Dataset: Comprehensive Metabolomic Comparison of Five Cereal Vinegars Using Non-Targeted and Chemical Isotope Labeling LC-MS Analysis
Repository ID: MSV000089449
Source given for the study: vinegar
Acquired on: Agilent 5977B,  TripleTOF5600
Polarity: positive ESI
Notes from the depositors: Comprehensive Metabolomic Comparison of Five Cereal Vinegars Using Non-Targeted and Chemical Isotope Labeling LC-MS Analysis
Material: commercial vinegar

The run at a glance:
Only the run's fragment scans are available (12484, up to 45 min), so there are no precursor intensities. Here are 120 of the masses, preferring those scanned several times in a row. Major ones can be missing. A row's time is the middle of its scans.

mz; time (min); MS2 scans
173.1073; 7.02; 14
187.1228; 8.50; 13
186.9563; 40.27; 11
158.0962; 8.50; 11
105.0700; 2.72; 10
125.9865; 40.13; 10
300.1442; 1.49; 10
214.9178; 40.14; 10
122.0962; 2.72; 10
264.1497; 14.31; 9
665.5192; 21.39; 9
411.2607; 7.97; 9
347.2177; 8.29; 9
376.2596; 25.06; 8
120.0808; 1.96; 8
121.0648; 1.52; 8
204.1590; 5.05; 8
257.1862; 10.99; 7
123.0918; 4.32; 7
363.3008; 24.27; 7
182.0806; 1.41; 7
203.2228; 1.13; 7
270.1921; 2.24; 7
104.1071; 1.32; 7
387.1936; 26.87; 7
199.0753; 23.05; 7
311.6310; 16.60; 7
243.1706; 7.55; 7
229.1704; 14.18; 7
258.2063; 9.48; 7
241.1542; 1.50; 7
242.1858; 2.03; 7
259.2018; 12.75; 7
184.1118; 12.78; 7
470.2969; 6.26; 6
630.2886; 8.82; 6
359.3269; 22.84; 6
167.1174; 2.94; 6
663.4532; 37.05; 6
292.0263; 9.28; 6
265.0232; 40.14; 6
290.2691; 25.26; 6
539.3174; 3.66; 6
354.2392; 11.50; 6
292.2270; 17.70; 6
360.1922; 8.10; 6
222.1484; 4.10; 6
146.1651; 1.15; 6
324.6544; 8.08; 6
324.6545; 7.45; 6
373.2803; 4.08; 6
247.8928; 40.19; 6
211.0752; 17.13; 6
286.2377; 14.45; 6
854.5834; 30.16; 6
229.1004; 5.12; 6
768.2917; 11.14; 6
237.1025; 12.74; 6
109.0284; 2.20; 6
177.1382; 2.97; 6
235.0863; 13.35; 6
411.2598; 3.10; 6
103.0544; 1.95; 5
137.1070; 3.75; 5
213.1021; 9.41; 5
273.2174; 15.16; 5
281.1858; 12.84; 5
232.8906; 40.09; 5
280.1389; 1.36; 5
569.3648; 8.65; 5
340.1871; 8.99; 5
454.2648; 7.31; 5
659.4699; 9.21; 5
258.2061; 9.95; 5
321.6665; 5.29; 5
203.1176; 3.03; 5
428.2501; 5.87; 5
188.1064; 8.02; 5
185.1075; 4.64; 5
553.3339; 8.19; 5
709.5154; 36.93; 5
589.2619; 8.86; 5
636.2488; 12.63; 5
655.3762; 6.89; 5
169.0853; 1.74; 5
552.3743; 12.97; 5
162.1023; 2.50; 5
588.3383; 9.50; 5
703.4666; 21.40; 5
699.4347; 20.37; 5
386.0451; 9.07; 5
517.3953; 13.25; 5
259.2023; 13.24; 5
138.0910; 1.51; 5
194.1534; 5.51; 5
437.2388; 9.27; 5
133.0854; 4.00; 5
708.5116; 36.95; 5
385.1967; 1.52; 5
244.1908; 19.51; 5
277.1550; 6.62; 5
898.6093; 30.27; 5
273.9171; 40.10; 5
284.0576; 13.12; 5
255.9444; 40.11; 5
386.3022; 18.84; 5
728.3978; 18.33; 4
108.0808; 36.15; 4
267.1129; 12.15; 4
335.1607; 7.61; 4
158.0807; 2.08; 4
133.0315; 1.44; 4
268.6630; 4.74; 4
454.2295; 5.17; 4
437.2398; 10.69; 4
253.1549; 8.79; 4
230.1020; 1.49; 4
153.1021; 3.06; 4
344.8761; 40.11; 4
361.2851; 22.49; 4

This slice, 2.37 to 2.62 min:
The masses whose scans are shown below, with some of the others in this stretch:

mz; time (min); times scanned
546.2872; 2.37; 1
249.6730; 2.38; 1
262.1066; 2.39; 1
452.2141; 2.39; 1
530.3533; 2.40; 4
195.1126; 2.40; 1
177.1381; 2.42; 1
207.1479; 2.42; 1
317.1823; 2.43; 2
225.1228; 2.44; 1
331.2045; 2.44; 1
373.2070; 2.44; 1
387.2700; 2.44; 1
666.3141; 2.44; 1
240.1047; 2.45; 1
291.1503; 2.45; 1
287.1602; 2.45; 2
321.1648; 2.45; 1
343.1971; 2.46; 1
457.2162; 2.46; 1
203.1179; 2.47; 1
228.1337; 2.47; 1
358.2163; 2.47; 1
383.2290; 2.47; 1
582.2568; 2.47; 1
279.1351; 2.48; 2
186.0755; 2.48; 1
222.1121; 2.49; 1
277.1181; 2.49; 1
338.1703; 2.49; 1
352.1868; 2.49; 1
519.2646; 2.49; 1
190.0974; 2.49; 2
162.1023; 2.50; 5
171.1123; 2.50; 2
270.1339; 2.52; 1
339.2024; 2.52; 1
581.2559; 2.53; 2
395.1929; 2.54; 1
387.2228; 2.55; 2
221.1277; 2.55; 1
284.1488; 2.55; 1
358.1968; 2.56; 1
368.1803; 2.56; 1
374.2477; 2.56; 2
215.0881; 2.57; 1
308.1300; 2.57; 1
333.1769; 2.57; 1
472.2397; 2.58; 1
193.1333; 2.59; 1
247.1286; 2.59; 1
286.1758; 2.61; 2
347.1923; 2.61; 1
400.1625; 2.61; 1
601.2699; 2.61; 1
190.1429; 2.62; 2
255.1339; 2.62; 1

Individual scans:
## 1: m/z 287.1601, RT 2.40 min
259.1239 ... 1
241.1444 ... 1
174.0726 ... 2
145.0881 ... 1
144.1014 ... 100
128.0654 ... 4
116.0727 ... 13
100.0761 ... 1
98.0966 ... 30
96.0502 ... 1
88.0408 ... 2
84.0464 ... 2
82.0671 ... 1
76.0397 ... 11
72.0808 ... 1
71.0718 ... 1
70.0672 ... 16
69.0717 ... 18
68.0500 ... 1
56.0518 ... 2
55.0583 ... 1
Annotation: C13H23N2O5+; most likely C13H22N2O5 as [M+H]+. No structure assigned. Estimated probability 0.99. Class: Carboxylic acids and derivatives.
Candidates for C13H22N2O5 [M+H]+, with the chance of each: CCC(C)C(NCC(=O)O)C(=O)N1CCCC1C(=O)O (in silico): 12% | something else: 88%
Annotated peaks: 76.0397 C2H6NO2+ | 98.0966 C6H12N+ (loss of C7H11NO5) | 144.1014 C7H14NO2+ (loss of C6H9NO3)

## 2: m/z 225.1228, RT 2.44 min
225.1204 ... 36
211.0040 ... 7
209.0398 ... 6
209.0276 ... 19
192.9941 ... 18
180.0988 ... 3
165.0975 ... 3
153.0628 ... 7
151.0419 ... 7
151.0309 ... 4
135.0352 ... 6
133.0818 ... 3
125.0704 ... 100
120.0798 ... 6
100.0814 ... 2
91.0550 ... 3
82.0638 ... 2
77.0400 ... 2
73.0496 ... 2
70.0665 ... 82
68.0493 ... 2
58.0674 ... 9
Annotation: C11H17N2O3+; most likely C11H16N2O3 as [M+H]+. No structure assigned.

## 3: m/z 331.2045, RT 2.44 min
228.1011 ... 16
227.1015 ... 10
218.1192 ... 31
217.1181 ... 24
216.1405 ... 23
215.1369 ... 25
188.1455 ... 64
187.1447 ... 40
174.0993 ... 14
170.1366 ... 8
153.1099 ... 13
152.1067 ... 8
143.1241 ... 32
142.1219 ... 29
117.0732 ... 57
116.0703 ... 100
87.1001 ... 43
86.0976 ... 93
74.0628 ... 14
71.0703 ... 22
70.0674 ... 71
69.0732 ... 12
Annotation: Ion formula C15H28N3O5+; adduct and structure open. What was isolated is the M+1 isotope of that ion.

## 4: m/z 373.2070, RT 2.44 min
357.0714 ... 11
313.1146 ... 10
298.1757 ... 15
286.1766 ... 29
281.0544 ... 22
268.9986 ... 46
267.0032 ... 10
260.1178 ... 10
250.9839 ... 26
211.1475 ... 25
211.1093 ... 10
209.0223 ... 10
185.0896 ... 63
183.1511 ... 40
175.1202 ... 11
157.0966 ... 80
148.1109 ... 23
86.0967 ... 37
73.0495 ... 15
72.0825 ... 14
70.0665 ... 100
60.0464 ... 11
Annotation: Ion formula probably C16H29N4O6+. Another ion of the same compound would help confirm this.

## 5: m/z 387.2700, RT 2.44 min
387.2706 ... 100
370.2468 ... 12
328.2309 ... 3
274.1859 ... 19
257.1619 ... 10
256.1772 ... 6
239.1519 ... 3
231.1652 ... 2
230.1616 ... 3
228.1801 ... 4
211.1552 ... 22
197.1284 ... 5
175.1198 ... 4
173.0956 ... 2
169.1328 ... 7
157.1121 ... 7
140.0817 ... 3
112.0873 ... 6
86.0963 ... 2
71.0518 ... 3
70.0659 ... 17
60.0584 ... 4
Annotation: C17H35N6O4+; most likely C17H34N6O4 as [M+H]+. No structure assigned. Estimated probability 0.96. Class: Polypeptides.
Candidates for C17H34N6O4 [M+H]+, with the chance of each: Arg-Val-Ile, CCC(C)C(NC(=O)C(NC(=O)C(N)CCCN=C(N)N)C(C)C)C(=O)O: 16% | Arg-Val-Leu, CC(C)CC(NC(=O)C(NC(=O)C(N)CCCN=C(N)N)C(C)C)C(=O)O: 4% | something else: 80%
Annotated peaks: 70.0659 C4H8N+ | 86.0963 C5H12N+ | 112.0873 C5H10N3+ | 140.0817 C6H10N3O+ | 169.1328 C9H17N2O+ | 173.0956 C12H13O+ | 175.1198 C6H15N4O2+ | 197.1284 C10H17N2O2+ (loss of C7H18N4O2) | 211.1552 C10H19N4O+ (loss of C7H16N2O3) | 230.1616 C9H20N5O2+ (loss of C8H15NO2) | 256.1772 C11H22N5O2+ (loss of C6H13NO2) | 257.1619 C11H21N4O3+ (loss of C6H14N2O) | 274.1859 C11H24N5O3+ (loss of C6H11NO) | 370.2468 C17H32N5O4+ (loss of NH3) | 387.2706 precursor

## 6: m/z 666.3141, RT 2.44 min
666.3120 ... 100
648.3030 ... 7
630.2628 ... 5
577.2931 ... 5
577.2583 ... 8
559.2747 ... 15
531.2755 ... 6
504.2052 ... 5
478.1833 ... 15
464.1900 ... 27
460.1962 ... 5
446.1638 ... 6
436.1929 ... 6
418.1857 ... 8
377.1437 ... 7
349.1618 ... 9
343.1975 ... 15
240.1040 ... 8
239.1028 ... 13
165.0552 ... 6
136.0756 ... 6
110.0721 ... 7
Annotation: Neutral losses: H2O to 648.3030.

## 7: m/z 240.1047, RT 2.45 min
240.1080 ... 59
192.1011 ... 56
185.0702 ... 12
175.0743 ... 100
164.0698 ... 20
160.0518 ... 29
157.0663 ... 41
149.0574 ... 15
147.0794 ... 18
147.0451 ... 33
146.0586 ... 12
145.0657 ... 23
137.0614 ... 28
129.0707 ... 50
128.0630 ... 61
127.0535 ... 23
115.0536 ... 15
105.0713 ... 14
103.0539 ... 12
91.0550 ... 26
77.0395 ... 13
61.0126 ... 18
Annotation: Neutral losses: CH4S to 192.1011. Fragments with one fitting formula: 129.0707 C10H9+, 103.0539 C8H7+, 91.0550 C7H7+, 77.0395 C6H5+. Commonly read as 91.0550 (benzyl or tropylium), though other structures fit. Formula candidates: C12H18NO2S+, score 0.50.

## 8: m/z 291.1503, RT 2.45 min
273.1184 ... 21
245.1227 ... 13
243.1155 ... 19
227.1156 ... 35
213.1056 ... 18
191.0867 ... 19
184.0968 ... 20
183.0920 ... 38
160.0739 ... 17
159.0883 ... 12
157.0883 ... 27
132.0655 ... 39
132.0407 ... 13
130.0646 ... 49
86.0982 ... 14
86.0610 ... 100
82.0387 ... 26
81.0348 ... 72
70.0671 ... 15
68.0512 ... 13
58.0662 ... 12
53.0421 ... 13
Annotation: Fragments with one fitting formula: 132.0655 C5H10NO3+, 130.0646 C9H8N+, 86.0610 C4H8NO+, 81.0348 C5H5O+, 58.0662 C3H8N+. Commonly read as 130.0646 (indole methylene), though other structures fit.

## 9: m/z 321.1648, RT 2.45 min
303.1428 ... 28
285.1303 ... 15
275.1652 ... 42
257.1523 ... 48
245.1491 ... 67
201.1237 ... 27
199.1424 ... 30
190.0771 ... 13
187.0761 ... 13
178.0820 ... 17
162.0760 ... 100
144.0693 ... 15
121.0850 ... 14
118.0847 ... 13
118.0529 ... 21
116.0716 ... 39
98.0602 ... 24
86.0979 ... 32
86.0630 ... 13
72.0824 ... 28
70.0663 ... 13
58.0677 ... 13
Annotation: Neutral losses: C8H13NO5 to 118.0847. Fragments with one fitting formula: 121.0850 C5H13O3+, 116.0716 C5H10NO2+, 70.0663 C4H8N+.

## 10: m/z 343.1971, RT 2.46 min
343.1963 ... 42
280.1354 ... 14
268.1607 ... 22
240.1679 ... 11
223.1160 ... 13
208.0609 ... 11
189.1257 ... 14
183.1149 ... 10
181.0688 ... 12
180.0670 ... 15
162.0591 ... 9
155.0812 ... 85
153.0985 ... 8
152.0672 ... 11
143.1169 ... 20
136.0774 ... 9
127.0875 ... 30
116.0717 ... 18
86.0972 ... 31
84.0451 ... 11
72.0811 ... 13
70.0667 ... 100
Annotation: C15H27N4O5+; most likely C15H26N4O5 as [M+H]+. No structure assigned. Estimated probability 0.92. Class: Polypeptides. This scan alone may not settle the call.
Annotated peaks: 72.0811 C4H10N+ | 84.0451 C4H6NO+ | 86.0972 C5H12N+ | 116.0717 C5H10NO2+ | 127.0875 C6H11N2O+ | 143.1169 C7H15N2O+ | 152.0672 C3H10N3O4+ (loss of C12H17NO) | 155.0812 C7H11N2O2+ (loss of C8H16N2O3) | 180.0670 C12H8N2+• | 189.1257 C11H15N3+• | 343.1963 precursor

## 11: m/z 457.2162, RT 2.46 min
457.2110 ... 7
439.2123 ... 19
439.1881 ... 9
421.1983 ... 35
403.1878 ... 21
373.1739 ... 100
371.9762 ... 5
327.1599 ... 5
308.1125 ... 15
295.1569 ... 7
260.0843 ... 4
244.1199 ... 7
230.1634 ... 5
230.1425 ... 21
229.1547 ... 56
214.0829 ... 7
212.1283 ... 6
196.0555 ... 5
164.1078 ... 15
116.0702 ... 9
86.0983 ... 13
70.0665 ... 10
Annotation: Ion formula probably C21H33N2O9+. Estimated probability 0.53.
Annotated peaks: 116.0702 C5H10NO2+ | 164.1078 C10H14NO+ | 212.1283 C11H18NO3+ | 229.1547 C11H21N2O3+ | 230.1425 C14H18N2O+• | 308.1125 C15H18NO6+ (loss of C6H15NO3) | 327.1599 C20H23O4+ | 373.1739 C20H25N2O5+ | 403.1878 C21H27N2O6+ (loss of 3 H2O) | 421.1983 C21H29N2O7+ (loss of 2 H2O)

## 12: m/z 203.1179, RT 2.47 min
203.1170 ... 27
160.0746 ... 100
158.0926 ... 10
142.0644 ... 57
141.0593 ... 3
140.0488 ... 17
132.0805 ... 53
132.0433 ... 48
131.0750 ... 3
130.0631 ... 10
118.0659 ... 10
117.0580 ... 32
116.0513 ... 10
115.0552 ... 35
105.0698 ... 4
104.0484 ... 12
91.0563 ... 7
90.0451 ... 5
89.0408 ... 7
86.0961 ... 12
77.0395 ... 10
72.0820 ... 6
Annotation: [M+H]+ of C12H14N2O; a weak lead is 2'-methylspiro[1H-indole-3,3'-pyrrolidine]-2-one, CC1NCCC12C(=O)Nc1ccccc12 or something close to it. Estimated probability 0.51.
Candidates for C12H14N2O [M+H]+, with the chance of each: 2'-methylspiro[1H-indole-3,3'-pyrrolidine]-2-one, CC1NCCC12C(=O)Nc1ccccc12: 27% | something else: 73%
Annotated peaks: 72.0820 C4H10N+ (loss of C8H5NO) | 77.0395 C6H5+ (loss of C6H10N2O) | 104.0484 C7H6N+ (loss of C5H9NO) | 115.0552 C9H7+ (loss of C3H8N2O) | 117.0580 C8H7N+• | 118.0659 C8H8N+ (loss of C4H7NO) | 132.0433 C8H6NO+ (loss of C4H9N) | 132.0805 C9H10N+ (loss of C3H5NO) | 140.0488 C10H6N+ | 142.0644 C10H8N+ (loss of C2H7NO) | 160.0746 C10H10NO+ (loss of C2H5N) | 203.1170 precursor

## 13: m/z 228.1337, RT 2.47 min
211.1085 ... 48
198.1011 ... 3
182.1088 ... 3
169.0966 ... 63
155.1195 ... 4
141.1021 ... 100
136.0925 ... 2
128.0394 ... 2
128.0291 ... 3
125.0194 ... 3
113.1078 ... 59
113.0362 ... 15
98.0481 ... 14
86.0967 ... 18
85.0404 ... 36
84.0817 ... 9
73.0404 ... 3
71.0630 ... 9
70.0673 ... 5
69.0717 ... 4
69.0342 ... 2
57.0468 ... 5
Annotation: C10H18N3O3+; most likely C10H17N3O3 as [M+H]+. No structure assigned. Estimated probability 0.87. Class: Carboxylic acids and derivatives.
Candidates for C10H17N3O3 [M+H]+, with the chance of each: Cordycedipeptide A, CCC(C)C1NC(=O)C(CC(N)=O)NC1=O: 39% | CC(C)CC1NC(=O)C(CC(N)=O)NC1=O: 20% | something else: 41%
Annotated peaks: 84.0817 C5H10N+ (loss of C5H8N2O3) | 85.0404 C3H5N2O+ (loss of C7H13NO2) | 86.0967 C5H12N+ (loss of C5H6N2O3) | 113.1078 C6H13N2+ (loss of C4H5NO3) | 141.1021 C7H13N2O+ (loss of C3H5NO2) | 169.0966 C8H13N2O2+ (loss of C2H5NO) | 211.1085 C10H15N2O3+ (loss of NH3)

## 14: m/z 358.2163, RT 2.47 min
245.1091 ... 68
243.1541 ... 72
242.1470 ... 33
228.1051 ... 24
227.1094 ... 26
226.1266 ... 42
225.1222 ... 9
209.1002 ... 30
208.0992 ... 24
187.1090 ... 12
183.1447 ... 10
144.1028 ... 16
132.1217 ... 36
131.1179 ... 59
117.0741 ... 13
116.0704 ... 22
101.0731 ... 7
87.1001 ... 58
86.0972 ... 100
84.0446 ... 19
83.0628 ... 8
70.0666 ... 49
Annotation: Ion formula C16H29N4O5+; adduct and structure open. What was isolated is the M+1 isotope of that ion.

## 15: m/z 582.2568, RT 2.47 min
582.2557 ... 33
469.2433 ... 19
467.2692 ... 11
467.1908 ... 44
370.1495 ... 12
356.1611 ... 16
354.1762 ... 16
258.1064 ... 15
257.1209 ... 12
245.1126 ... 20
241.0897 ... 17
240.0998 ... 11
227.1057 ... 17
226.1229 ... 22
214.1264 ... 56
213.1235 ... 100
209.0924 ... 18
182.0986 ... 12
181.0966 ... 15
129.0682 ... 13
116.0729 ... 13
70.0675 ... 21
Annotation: Ion formula probably C25H37N6O10+. What was isolated is the M+1 isotope of that ion. Estimated probability 0.52.

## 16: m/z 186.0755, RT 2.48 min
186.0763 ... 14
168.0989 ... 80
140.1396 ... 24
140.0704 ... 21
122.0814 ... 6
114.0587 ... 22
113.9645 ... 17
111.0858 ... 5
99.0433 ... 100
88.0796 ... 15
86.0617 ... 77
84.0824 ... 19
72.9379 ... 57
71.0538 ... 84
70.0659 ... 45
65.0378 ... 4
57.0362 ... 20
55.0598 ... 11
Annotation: C8H12NO4+; most likely C8H11NO4 as [M+H]+. No structure assigned. Some main peaks are unassigned, so the spectrum may be mixed.

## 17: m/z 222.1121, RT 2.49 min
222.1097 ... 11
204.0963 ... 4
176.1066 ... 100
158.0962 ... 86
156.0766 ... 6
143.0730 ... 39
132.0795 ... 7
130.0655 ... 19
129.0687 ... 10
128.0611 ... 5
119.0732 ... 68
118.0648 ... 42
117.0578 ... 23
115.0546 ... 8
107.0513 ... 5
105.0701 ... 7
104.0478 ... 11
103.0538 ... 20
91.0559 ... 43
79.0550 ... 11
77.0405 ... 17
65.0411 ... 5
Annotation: [M+H]+ of C12H15NO3; best candidate, uncertain: 2-(2-oxopropylamino)-3-phenylpropanoic acid, CC(=O)CNC(Cc1ccccc1)C(=O)O. Estimated probability 0.63. Class: Carboxylic acids and derivatives.
Candidates for C12H15NO3 [M+H]+, with the chance of each: 2-(2-oxopropylamino)-3-phenylpropanoic acid, CC(=O)CNC(Cc1ccccc1)C(=O)O: 63% | something else: 37%
Annotated peaks: 79.0550 C6H7+ (loss of C6H9NO3) | 103.0538 C8H7+ (loss of C4H9NO3) | 105.0701 C8H9+ (loss of C4H7NO3) | 115.0546 C9H7+ (loss of C3H9NO3) | 117.0578 C8H7N+• | 118.0648 C8H8N+ (loss of C4H8O3) | 119.0732 C8H9N+• | 129.0687 C10H9+ (loss of C2H7NO3) | 130.0655 C9H8N+ (loss of C3H8O3) | 143.0730 C10H9N+• | 158.0962 C11H12N+ (loss of CH2O2 + H2O) | 176.1066 C11H14NO+ (loss of CH2O2)

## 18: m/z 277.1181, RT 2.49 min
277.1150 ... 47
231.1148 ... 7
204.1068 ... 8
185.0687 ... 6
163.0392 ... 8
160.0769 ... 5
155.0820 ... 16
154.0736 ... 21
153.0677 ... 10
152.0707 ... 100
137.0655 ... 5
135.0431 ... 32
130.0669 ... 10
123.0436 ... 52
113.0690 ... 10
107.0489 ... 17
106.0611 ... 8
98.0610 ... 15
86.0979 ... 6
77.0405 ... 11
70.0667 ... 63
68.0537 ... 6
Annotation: [M+H]+ of C14H16N2O4; a weak lead is JS-3, O=C1NC(Cc2ccc(O)c(O)c2)C(=O)N2CCCC12 or something close to it. Estimated probability 0.60. Class: Carboxylic acids and derivatives.
Annotated peaks: 98.0610 C5H8NO+ (loss of C9H9NO3) | 107.0489 C7H7O+ (loss of C7H10N2O3) | 123.0436 C7H7O2+ (loss of C7H10N2O2) | 135.0431 C8H7O2+ (loss of C6H10N2O2) | 152.0707 C8H10NO2+ (loss of C6H7NO2) | 155.0820 C7H11N2O2+ (loss of C7H6O2) | 160.0769 C10H10NO+ (loss of C4H7NO3) | 163.0392 C9H7O3+ (loss of C5H10N2O)

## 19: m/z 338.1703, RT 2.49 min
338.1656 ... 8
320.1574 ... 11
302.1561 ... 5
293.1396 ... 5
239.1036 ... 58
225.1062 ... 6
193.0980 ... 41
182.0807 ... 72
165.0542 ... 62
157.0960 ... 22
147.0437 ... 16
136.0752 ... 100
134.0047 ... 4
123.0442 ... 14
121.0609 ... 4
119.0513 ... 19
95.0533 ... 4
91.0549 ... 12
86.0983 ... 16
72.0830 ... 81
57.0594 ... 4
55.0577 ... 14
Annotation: [M+H]+ of C16H23N3O5; a weak lead is Val-Gly-Tyr, CC(C)C(N)C(=O)NCC(=O)NC(Cc1ccc(O)cc1)C(=O)O or something close to it. Estimated probability 0.63. Class: Polypeptides.
Annotated peaks: 91.0549 C7H7+ | 121.0609 C3H9N2O3+ | 123.0442 C7H7O2+ | 136.0752 C8H10NO+ | 147.0437 C9H7O2+ (loss of C7H17N3O3) | 157.0960 C7H13N2O2+ (loss of C9H11NO3) | 165.0542 C9H9O3+ (loss of C7H15N3O2) | 182.0807 C9H12NO3+ (loss of C7H12N2O2) | 193.0980 C10H13N2O2+ (loss of C6H11NO3) | 239.1036 C11H15N2O4+ (loss of C5H9NO)

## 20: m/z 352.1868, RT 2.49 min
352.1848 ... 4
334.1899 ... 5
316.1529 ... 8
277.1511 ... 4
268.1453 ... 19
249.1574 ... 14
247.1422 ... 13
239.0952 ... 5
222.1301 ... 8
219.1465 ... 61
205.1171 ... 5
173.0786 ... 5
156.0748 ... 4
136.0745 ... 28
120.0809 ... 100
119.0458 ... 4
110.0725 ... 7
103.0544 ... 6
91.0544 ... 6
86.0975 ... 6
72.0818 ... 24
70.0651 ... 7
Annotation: [M+H]+ of C17H25N3O5; a weak lead is Phe-Val-Ser, CC(C)C(NC(=O)C(N)Cc1ccccc1)C(=O)NC(CO)C(=O)O or something close to it. Estimated probability 0.52. Class: Polypeptides.
Candidates for C17H25N3O5 [M+H]+, with the chance of each: Phe-Val-Ser, CC(C)C(NC(=O)C(N)Cc1ccccc1)C(=O)NC(CO)C(=O)O: 34% | Phe-Ser-Val, CC(C)C(NC(=O)C(CO)NC(=O)C(N)Cc1ccccc1)C(=O)O: 6% | something else: 60%
Annotated peaks: 70.0651 C4H8N+ | 72.0818 C4H10N+ | 86.0975 C5H12N+ | 91.0544 C7H7+ | 103.0544 C8H7+ | 120.0809 C8H10N+ | 136.0745 C8H10NO+ | 205.1171 C8H17N2O4+ (loss of C9H9NO) | 268.1453 C16H18N3O+ | 352.1848 precursor

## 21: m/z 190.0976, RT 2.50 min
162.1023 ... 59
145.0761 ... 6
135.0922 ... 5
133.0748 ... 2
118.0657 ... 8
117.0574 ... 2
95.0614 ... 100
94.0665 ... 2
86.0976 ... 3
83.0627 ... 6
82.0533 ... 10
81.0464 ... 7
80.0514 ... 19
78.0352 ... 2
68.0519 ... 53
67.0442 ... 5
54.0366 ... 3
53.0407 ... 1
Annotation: C10H12N3O+; most likely C10H11N3O as [M+H]+. No structure assigned. Estimated probability 0.99.
Candidates for C10H11N3O [M+H]+, with the chance of each: O=Cc1ccn(CCc2cnc[nH]2)c1 (in silico): 6% | O=Cc1cccn1CCc1cnc[nH]1 (in silico): 5% | something else: 89%
Annotated peaks: 95.0614 C5H7N2+ (loss of C5H5NO) | 118.0657 C8H8N+ (loss of C2H4N2O) | 135.0922 C8H11N2+ (loss of C2HNO) | 145.0761 C9H9N2+ (loss of CH3NO) | 162.1023 C9H12N3+ (loss of CO)

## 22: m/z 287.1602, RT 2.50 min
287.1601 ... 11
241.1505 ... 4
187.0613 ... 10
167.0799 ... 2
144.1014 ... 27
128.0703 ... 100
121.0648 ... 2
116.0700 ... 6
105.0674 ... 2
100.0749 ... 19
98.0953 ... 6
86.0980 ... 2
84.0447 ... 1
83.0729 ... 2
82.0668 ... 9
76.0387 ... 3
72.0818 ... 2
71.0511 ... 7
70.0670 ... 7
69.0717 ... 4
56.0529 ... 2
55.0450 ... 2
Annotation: C13H23N2O5+; most likely C13H22N2O5 as [M+H]+. No structure assigned. Estimated probability 0.96. Class: Carboxylic acids and derivatives.
Annotated peaks: 98.0953 C6H12N+ (loss of C7H11NO5) | 100.0749 C5H10NO+ (loss of C8H13NO4) | 116.0700 C5H10NO2+ (loss of C8H13NO3) | 128.0703 C6H10NO2+ (loss of C7H13NO3) | 144.1014 C7H14NO2+ (loss of C6H9NO3) | 187.0613 C8H11O5+ (loss of C5H12N2) | 287.1601 precursor

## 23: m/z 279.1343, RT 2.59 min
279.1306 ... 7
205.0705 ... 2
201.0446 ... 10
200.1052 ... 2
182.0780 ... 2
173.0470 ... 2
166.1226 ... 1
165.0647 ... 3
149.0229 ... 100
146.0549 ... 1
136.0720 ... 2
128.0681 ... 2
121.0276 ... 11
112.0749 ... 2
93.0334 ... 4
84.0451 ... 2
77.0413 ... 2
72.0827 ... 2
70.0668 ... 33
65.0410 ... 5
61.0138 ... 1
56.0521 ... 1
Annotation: Ion formula probably C14H19N2O4+. Estimated probability 0.61.
Annotated peaks: 121.0276 C7H5O2+ (loss of C7H14N2O2) | 149.0229 C8H5O3+ (loss of C6H14N2O)

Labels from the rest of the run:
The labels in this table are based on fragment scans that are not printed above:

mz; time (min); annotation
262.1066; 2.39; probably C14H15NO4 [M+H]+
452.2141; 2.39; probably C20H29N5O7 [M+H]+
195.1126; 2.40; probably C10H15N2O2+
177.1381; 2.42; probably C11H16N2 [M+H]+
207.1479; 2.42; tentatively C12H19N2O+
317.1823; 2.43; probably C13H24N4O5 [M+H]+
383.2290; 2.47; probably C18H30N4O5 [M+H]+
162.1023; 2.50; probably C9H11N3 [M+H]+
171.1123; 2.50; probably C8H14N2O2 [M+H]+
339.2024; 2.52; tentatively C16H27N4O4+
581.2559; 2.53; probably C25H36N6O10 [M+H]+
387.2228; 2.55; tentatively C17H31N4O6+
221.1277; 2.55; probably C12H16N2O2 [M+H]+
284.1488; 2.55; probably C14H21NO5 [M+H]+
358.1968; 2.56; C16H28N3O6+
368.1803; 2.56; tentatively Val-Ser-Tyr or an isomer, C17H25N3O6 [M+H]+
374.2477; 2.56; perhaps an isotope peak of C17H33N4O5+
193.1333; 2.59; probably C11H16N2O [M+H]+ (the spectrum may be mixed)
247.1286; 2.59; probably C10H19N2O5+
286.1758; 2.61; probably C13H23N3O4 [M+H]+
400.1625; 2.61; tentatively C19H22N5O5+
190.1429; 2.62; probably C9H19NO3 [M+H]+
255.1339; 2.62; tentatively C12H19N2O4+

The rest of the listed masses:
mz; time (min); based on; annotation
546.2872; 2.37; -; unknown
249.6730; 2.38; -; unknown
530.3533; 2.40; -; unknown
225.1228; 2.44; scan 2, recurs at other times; probably C11H16N2O3 [M+H]+ (perhaps background, or a peak's tail)
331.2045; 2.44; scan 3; perhaps an isotope peak of C15H28N3O5+
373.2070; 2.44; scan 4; tentatively C16H29N4O6+
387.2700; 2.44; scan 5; probably C17H34N6O4 [M+H]+
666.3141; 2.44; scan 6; unknown
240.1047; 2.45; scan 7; unknown
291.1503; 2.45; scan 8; unknown
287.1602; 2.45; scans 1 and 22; probably C13H22N2O5 [M+H]+
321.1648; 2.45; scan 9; unknown
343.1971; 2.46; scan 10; probably C15H26N4O5 [M+H]+
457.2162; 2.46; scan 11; tentatively C21H33N2O9+
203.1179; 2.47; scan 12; tentatively 2'-methylspiro[1H-indole-3,3'-pyrrolidine]-2-one or an isomer, C12H14N2O [M+H]+
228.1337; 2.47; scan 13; probably C10H17N3O3 [M+H]+
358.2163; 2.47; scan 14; perhaps an isotope peak of C16H29N4O5+
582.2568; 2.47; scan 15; perhaps an isotope peak of C25H37N6O10+
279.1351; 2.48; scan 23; tentatively C14H19N2O4+
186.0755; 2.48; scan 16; probably C8H11NO4 [M+H]+ (the spectrum may be mixed)
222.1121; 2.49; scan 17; tentatively 2-(2-oxopropylamino)-3-phenylpropanoic acid, C12H15NO3 [M+H]+
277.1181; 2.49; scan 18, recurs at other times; tentatively JS-3 or an isomer, C14H16N2O4 [M+H]+ (perhaps background, or a peak's tail)
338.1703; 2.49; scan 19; tentatively Val-Gly-Tyr or an isomer, C16H23N3O5 [M+H]+
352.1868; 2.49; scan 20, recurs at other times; tentatively Phe-Val-Ser or an isomer, C17H25N3O5 [M+H]+ (perhaps background, or a peak's tail)
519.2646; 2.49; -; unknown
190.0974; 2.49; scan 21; probably C10H11N3O [M+H]+
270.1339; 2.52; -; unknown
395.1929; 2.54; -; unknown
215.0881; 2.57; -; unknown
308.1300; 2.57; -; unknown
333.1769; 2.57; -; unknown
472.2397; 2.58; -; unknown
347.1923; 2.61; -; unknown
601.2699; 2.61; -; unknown